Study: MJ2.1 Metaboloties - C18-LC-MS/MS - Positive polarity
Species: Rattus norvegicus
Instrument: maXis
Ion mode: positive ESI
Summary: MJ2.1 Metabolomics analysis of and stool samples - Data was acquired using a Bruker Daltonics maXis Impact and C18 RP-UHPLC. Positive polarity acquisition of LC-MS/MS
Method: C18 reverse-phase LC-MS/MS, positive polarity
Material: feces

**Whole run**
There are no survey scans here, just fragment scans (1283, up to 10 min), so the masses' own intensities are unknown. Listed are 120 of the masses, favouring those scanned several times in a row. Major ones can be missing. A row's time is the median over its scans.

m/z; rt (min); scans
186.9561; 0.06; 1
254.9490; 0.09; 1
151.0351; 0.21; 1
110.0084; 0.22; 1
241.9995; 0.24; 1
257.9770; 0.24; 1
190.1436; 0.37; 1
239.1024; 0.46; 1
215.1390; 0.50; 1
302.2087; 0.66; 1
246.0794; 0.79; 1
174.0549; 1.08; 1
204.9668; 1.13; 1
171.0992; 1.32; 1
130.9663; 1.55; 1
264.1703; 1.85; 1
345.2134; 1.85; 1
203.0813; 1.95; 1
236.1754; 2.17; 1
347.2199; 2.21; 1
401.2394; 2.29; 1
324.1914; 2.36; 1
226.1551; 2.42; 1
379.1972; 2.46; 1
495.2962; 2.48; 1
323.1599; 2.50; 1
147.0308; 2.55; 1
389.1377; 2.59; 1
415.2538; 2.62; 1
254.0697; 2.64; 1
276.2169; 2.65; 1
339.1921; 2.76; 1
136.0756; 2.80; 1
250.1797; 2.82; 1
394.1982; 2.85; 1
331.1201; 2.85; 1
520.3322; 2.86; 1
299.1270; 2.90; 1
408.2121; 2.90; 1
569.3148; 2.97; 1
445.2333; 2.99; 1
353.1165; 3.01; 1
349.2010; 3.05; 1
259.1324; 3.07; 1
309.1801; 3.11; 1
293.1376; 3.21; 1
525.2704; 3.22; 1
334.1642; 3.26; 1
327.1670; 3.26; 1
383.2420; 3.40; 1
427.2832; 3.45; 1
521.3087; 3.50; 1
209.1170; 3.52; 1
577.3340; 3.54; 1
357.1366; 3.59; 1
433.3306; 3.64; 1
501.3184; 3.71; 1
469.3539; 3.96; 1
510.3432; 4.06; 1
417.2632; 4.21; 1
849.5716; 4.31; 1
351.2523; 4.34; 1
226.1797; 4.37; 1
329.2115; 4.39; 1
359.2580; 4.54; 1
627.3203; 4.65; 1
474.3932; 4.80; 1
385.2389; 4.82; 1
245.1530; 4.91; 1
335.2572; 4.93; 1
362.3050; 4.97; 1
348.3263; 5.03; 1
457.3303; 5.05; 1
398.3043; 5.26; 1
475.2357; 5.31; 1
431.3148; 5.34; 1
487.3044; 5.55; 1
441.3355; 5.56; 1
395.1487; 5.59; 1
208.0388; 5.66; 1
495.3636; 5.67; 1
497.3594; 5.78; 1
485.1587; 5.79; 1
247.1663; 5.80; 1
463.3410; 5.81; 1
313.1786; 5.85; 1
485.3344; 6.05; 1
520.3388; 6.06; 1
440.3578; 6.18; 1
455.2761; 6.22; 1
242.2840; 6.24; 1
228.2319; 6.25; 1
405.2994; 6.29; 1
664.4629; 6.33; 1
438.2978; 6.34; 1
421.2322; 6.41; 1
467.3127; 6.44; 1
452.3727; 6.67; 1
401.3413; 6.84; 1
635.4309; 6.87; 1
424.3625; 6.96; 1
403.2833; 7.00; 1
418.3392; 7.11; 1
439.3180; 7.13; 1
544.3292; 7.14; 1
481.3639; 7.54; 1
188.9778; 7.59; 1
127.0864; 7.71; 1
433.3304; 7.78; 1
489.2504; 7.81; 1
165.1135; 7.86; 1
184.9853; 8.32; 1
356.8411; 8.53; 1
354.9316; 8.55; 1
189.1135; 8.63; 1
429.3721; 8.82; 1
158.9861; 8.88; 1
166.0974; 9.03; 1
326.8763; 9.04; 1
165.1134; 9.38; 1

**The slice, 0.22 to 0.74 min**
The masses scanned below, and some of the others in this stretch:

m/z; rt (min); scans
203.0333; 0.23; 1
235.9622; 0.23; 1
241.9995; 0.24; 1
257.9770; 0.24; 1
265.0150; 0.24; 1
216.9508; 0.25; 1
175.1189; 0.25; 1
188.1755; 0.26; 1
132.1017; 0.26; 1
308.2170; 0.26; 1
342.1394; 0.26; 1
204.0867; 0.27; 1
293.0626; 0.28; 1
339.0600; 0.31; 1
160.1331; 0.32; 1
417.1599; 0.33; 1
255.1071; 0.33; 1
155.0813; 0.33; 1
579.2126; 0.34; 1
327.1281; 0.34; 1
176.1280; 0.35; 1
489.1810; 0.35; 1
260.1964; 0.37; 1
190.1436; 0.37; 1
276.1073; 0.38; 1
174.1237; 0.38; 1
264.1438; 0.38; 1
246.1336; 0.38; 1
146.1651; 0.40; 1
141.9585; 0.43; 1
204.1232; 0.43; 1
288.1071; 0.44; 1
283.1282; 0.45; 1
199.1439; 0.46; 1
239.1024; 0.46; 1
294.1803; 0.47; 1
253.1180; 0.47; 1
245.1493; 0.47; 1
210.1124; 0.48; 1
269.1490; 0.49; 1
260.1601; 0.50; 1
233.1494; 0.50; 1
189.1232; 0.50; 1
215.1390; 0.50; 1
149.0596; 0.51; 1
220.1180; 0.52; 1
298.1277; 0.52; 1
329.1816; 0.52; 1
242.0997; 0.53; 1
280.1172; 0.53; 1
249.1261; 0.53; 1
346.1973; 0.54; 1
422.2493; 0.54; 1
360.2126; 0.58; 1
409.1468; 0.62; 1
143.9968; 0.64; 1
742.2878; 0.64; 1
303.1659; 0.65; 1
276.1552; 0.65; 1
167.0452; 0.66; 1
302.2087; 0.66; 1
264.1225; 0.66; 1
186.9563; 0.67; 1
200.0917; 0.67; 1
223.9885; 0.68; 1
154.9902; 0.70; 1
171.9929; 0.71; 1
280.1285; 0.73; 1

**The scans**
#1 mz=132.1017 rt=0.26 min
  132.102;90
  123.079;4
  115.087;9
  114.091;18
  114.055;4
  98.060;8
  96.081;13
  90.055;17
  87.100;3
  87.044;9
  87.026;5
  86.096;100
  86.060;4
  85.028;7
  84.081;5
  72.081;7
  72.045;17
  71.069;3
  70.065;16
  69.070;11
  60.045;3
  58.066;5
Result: C6H14NO2+; most likely C6H13NO2 as [M+H]+. No structure assigned. (p = 0.95).
Candidates for C6H13NO2 [M+H]+, with the chance of each: Leucine, CC(C)CC(N)C(=O)O: 17%; Isoleucine, CCC(C)C(N)C(=O)O: 4%; 1-hydroxy-3-methyl-1-(methylamino)butan-2-one, CNC(O)C(=O)C(C)C: 3%; not listed: 76%

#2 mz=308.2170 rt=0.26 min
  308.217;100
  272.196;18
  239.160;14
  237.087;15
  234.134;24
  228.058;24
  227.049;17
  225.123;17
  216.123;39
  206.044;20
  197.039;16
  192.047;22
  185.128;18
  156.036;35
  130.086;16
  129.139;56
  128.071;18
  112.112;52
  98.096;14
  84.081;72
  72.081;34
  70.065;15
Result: Precursor loses 2 H2O to 272.196. C13H30N3O5+; most likely C13H29N3O5 as [M+H]+. No structure assigned. A better scan would help confirm this. (p = 0.86)

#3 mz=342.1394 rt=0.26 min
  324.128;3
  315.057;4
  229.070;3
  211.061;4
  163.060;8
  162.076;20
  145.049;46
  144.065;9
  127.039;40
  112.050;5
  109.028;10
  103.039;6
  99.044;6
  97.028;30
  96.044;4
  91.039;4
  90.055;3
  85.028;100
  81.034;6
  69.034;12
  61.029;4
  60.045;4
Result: Ion formula C12H24NO10+; adduct and structure open. (p = 1.00)

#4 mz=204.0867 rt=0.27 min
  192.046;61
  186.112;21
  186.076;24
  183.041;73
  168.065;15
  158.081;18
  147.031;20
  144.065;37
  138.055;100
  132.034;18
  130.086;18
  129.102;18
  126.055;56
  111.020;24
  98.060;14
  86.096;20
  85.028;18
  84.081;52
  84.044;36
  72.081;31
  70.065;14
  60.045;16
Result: Ion formula C8H14NO5+; adduct and structure open. (p = 1.00).
Candidates, with the chance of each: N-acetylglucosamine, CC(=O)NC1C(O)OC(CO)C(O)C1O as [M+H-H2O]+: 10%; CC1=NC2C(O1)OC(CO)C(O)C2O as [M+H]+: 5%; CC(=O)NC1C(O)C(O)OC(CO)C1O as [M+H-H2O]+: 3%; not listed: 82%

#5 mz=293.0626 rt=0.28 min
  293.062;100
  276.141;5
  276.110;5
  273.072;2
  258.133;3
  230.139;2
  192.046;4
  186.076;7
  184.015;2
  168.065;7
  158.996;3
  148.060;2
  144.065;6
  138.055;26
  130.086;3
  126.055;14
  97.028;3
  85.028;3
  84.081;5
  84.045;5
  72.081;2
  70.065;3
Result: Low-mass fragments fit 144.065 C6H10NO3+, 138.055 C7H8NO2+, 126.055 C6H8NO2+, 84.081 C5H10N+, 84.045 C4H6NO+. Possible markers: 84.081 (lysine or pipecolate immonium), 84.045 (glutamate or glutamine fragment). No confident formula. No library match.

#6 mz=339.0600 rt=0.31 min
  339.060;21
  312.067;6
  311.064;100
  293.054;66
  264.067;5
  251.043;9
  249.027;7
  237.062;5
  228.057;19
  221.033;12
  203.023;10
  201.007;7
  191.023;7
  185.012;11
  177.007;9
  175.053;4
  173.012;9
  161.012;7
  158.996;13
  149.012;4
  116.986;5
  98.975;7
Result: Reads as metal adduct ion. (p = 0.72)

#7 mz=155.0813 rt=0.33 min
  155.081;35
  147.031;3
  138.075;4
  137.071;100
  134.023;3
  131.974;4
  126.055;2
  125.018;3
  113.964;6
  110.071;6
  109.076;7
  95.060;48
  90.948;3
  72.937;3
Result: C7H11N2O2+; most likely C7H10N2O2 as [M+H]+. No structure assigned. (p = 0.98)

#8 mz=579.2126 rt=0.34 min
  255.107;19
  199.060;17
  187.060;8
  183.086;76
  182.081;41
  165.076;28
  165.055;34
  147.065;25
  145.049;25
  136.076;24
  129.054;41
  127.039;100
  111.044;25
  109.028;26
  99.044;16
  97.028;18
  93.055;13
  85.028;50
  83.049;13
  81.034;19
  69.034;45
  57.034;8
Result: C21H39O18+; most likely C21H38O18 as [M+H]+. No structure assigned. (p = 0.94)

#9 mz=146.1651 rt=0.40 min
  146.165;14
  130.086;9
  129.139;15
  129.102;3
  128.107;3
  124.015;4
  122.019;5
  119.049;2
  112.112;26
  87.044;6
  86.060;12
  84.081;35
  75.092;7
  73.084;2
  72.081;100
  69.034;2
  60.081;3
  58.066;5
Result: C7H19N3, seen as [M+H]+. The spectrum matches spermidine, NCCCCNCCCN (MSI level 2).

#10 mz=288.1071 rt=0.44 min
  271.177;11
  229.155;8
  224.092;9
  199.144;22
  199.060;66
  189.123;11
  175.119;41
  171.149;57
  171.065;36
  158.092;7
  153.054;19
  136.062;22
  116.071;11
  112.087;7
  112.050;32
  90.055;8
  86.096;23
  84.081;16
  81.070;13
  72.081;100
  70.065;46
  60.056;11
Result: C12H18NO7+; most likely C12H17NO7 as [M+H]+. No structure assigned. (p = 0.91)

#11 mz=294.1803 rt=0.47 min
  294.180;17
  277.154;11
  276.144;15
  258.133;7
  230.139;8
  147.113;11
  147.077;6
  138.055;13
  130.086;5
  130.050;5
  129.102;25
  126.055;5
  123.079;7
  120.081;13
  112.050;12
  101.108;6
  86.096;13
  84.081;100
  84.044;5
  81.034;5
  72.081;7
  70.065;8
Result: Ion formula C15H24N3O3+; adduct and structure open. (p = 1.00) Likely class: Carboxylic acids and derivatives.

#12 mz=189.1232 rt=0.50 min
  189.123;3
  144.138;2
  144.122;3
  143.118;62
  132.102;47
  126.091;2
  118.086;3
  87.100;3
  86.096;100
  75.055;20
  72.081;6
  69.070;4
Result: C8H17N2O3+; most likely C8H16N2O3 as [M+H]+. No structure assigned. (p = 0.96).
Candidates for C8H16N2O3 [M+H]+, with the chance of each: Gly-Ile, CCC(C)C(NC(=O)CN)C(=O)O: 15%; Gly-Leu, CC(C)CC(NC(=O)CN)C(=O)O: 12%; not listed: 73%

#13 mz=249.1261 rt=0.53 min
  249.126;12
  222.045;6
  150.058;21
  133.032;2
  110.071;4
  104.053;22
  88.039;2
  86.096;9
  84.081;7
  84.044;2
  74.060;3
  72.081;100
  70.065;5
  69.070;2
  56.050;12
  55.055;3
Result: C10H21N2O3S+; most likely C10H20N2O3S as [M+H]+. No structure assigned. (p = 0.97)

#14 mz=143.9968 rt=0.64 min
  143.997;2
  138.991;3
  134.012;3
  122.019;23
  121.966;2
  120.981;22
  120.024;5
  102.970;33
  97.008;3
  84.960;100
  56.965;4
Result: Reads as inorganic or metal-containing ion. (p = 0.80)

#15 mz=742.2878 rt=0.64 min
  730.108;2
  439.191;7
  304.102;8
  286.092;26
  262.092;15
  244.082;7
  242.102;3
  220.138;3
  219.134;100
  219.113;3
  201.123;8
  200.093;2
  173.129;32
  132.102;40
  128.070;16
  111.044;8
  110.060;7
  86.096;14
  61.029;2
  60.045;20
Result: Low-mass fragments fit 173.129 C8H17N2O2+, 132.102 C6H14NO2+, 128.070 C6H10NO2+, 86.096 C5H12N+, 60.045 C2H6NO+. Candidate ion formulas, none certain: C29H48N3O19+, score 0.16. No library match.

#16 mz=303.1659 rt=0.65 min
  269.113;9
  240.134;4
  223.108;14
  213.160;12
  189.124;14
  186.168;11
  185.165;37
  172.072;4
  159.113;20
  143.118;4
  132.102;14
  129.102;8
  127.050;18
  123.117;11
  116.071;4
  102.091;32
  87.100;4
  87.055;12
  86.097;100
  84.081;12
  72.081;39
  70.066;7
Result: C12H23N4O5+; most likely C12H22N4O5 as [M+H]+. No structure assigned. (p = 0.97).
Candidates for C12H22N4O5 [M+H]+, with the chance of each: Asn-Gly-Ile, CCC(C)C(NC(=O)CNC(=O)C(N)CC(N)=O)C(=O)O: 11%; Asn-Gly-Leu, CC(C)CC(NC(=O)CNC(=O)C(N)CC(N)=O)C(=O)O: 6%; not listed: 83%

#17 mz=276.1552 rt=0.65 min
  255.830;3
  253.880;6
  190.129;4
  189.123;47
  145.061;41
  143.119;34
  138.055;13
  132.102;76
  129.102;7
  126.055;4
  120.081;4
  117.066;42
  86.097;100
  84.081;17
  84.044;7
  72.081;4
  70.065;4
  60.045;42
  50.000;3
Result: C11H22N3O5+; most likely C11H21N3O5 as [M+H]+. No structure assigned. (p = 0.99).
Candidates for C11H21N3O5 [M+H]+, with the chance of each: Ser-Gly-Leu, CC(C)CC(NC(=O)CNC(=O)C(N)CO)C(=O)O: 45%; Ser-Gly-Ile, CCC(C)C(NC(=O)CNC(=O)C(N)CO)C(=O)O: 5%; not listed: 50%

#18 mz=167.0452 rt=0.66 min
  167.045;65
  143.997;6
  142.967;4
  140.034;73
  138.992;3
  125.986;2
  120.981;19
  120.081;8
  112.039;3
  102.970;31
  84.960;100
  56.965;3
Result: Precursor loses HCN to 140.034. Best ion formula, uncertain: C7H7N2O3+. This spectrum alone may not be enough to confirm it. Some main peaks are unassigned, so the spectrum may be mixed.

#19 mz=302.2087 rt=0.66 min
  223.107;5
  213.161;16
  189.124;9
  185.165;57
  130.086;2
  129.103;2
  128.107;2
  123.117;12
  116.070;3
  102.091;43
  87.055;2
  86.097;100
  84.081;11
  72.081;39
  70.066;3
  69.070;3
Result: Best ion formula, uncertain: C14H28N3O4+. (p = 0.63).
Candidates for C14H27N3O4 [M+H]+, with the chance of each: Leu-Val-Ala, CC(C)CC(N)C(=O)NC(C(=O)NC(C)C(=O)O)C(C)C: 9%; Leu-Ala-Val, CC(C)CC(N)C(=O)NC(C)C(=O)NC(C(=O)O)C(C)C: 8%; Ile-Val-Ala, CCC(C)C(N)C(=O)NC(C(=O)NC(C)C(=O)O)C(C)C: 6%; Val-Leu-Ala, CC(C)CC(NC(=O)C(N)C(C)C)C(=O)NC(C)C(=O)O: 6%; Val-Ile-Ala, CCC(C)C(NC(=O)C(N)C(C)C)C(=O)NC(C)C(=O)O: 6%; not listed: 65%

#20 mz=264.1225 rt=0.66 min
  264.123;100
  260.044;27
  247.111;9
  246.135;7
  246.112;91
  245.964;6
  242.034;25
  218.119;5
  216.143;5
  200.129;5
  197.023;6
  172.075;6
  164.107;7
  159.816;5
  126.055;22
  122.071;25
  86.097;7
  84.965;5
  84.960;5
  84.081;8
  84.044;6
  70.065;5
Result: Ion formula C14H18NO4+; adduct and structure open. (p = 0.91)

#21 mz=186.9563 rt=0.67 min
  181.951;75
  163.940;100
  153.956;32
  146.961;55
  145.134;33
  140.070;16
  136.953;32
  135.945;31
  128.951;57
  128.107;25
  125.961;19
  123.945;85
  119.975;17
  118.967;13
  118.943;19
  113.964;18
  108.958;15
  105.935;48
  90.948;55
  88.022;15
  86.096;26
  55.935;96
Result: Reads as inorganic or metal-containing ion. (p = 0.80)

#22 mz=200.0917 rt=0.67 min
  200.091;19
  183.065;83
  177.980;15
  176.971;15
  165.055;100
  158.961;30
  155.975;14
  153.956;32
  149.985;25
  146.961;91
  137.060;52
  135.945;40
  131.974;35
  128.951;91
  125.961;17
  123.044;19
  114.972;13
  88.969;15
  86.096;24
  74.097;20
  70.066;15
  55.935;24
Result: Precursor loses NH3 to 183.065, H2O + NH3 to 165.055. Best ion formula, uncertain: C9H14NO4+. Some main peaks are unassigned, so the spectrum may be mixed.

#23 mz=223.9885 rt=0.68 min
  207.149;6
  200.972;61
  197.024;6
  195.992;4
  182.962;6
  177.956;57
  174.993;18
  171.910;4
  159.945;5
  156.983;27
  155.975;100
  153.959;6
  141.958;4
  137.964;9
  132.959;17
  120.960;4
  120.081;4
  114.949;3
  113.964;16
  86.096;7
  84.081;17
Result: Reads as inorganic or metal-containing ion. (p = 0.80)

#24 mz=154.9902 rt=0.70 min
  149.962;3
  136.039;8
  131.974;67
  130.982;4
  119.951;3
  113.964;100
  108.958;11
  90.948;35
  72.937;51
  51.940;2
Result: Reads as inorganic or metal-containing ion. (p = 0.80)

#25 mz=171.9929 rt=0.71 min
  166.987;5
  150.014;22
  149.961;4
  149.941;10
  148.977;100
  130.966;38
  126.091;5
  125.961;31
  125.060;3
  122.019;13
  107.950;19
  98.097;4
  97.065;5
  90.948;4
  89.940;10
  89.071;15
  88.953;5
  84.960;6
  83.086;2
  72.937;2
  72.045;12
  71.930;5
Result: Reads as inorganic or metal-containing ion. (p = 0.80)

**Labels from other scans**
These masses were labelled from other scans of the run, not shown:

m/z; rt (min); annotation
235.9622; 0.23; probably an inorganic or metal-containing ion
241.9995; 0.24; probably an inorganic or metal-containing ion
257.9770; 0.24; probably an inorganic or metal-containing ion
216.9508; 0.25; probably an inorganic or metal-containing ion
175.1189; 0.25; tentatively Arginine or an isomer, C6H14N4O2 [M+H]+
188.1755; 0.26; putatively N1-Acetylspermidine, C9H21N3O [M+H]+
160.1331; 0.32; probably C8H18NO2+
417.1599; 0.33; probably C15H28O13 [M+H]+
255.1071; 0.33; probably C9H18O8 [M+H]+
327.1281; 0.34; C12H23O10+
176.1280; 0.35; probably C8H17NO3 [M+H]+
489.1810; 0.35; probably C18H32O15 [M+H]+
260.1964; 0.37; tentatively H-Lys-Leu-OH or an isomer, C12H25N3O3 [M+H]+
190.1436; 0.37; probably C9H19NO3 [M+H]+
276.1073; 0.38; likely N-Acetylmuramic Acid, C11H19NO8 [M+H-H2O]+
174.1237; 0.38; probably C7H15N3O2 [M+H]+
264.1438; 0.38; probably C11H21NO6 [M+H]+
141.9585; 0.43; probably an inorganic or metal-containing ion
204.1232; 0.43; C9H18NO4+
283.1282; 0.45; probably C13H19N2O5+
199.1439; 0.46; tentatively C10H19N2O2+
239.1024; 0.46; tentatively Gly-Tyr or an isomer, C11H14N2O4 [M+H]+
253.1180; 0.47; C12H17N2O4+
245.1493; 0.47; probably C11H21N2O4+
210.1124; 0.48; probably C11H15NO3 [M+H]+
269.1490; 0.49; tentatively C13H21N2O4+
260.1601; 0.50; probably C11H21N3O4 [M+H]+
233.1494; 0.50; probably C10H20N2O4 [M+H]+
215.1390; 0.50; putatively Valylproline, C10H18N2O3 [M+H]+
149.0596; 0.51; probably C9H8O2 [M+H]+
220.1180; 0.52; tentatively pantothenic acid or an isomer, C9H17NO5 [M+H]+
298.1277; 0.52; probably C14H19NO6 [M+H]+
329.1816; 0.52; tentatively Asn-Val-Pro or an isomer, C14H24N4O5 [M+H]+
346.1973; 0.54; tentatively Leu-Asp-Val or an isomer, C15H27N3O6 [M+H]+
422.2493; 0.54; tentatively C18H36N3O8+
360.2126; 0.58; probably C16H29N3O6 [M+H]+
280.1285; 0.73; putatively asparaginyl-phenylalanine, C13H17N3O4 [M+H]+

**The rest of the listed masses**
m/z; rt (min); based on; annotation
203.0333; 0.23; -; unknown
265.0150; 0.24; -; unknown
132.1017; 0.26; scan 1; probably C6H13NO2 [M+H]+
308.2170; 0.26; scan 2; probably C13H29N3O5 [M+H]+
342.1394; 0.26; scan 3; C12H24NO10+
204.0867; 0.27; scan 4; C8H14NO5+
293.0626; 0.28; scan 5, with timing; probably [M+K]+ of the molecule that gives 255.1071 (C9H18O8)
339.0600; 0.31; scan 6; probably a metal adduct ion
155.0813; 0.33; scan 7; probably C7H10N2O2 [M+H]+
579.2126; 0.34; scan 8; probably C21H38O18 [M+H]+
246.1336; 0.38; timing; probably [M+H-H2O]+ of the molecule that gives 264.1438 (C11H21NO6)
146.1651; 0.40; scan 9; putatively spermidine, C7H19N3 [M+H]+
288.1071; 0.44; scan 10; probably C12H17NO7 [M+H]+
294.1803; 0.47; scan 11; C15H24N3O3+
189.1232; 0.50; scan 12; probably C8H16N2O3 [M+H]+
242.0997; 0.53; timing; probably [M+Na]+ of the molecule that gives 220.1180 (tentatively pantothenic acid or an isomer)
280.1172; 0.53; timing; probably [M+H-H2O]+ of the molecule that gives 298.1277 (C14H19NO6)
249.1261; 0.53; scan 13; probably C10H20N2O3S [M+H]+
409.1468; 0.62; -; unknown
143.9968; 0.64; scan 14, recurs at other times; probably an inorganic or metal-containing ion (perhaps background, or a peak's tail)
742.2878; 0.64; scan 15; unknown
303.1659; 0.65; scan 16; probably C12H22N4O5 [M+H]+
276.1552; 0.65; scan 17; probably C11H21N3O5 [M+H]+
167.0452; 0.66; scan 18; tentatively C7H7N2O3+ (the spectrum may be mixed)
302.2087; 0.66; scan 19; tentatively C14H28N3O4+
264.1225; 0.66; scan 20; C14H18NO4+
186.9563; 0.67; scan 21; probably an inorganic or metal-containing ion
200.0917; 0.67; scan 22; tentatively C9H14NO4+ (the spectrum may be mixed)
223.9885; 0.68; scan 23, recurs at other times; probably an inorganic or metal-containing ion (perhaps background, or a peak's tail)
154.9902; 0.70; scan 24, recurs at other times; probably an inorganic or metal-containing ion (perhaps background, or a peak's tail)
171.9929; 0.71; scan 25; probably an inorganic or metal-containing ion

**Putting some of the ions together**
- At 0.33 min, 2 masses probably come from one molecule, C9H18O8: 255.1071 [M+H]+ and 293.0626 [M+K]+.
- At 0.38 min, 2 masses probably come from one molecule, C11H21NO6: 264.1438 [M+H]+ and 246.1336 [M+H-H2O]+.
- At 0.52 min, 2 masses probably come from one molecule, tentatively pantothenic acid or an isomer (C9H17NO5): 220.1180 [M+H]+ and 242.0997 [M+Na]+.
- At 0.52 min, 2 masses probably come from one molecule, C14H19NO6: 298.1277 [M+H]+ and 280.1172 [M+H-H2O]+.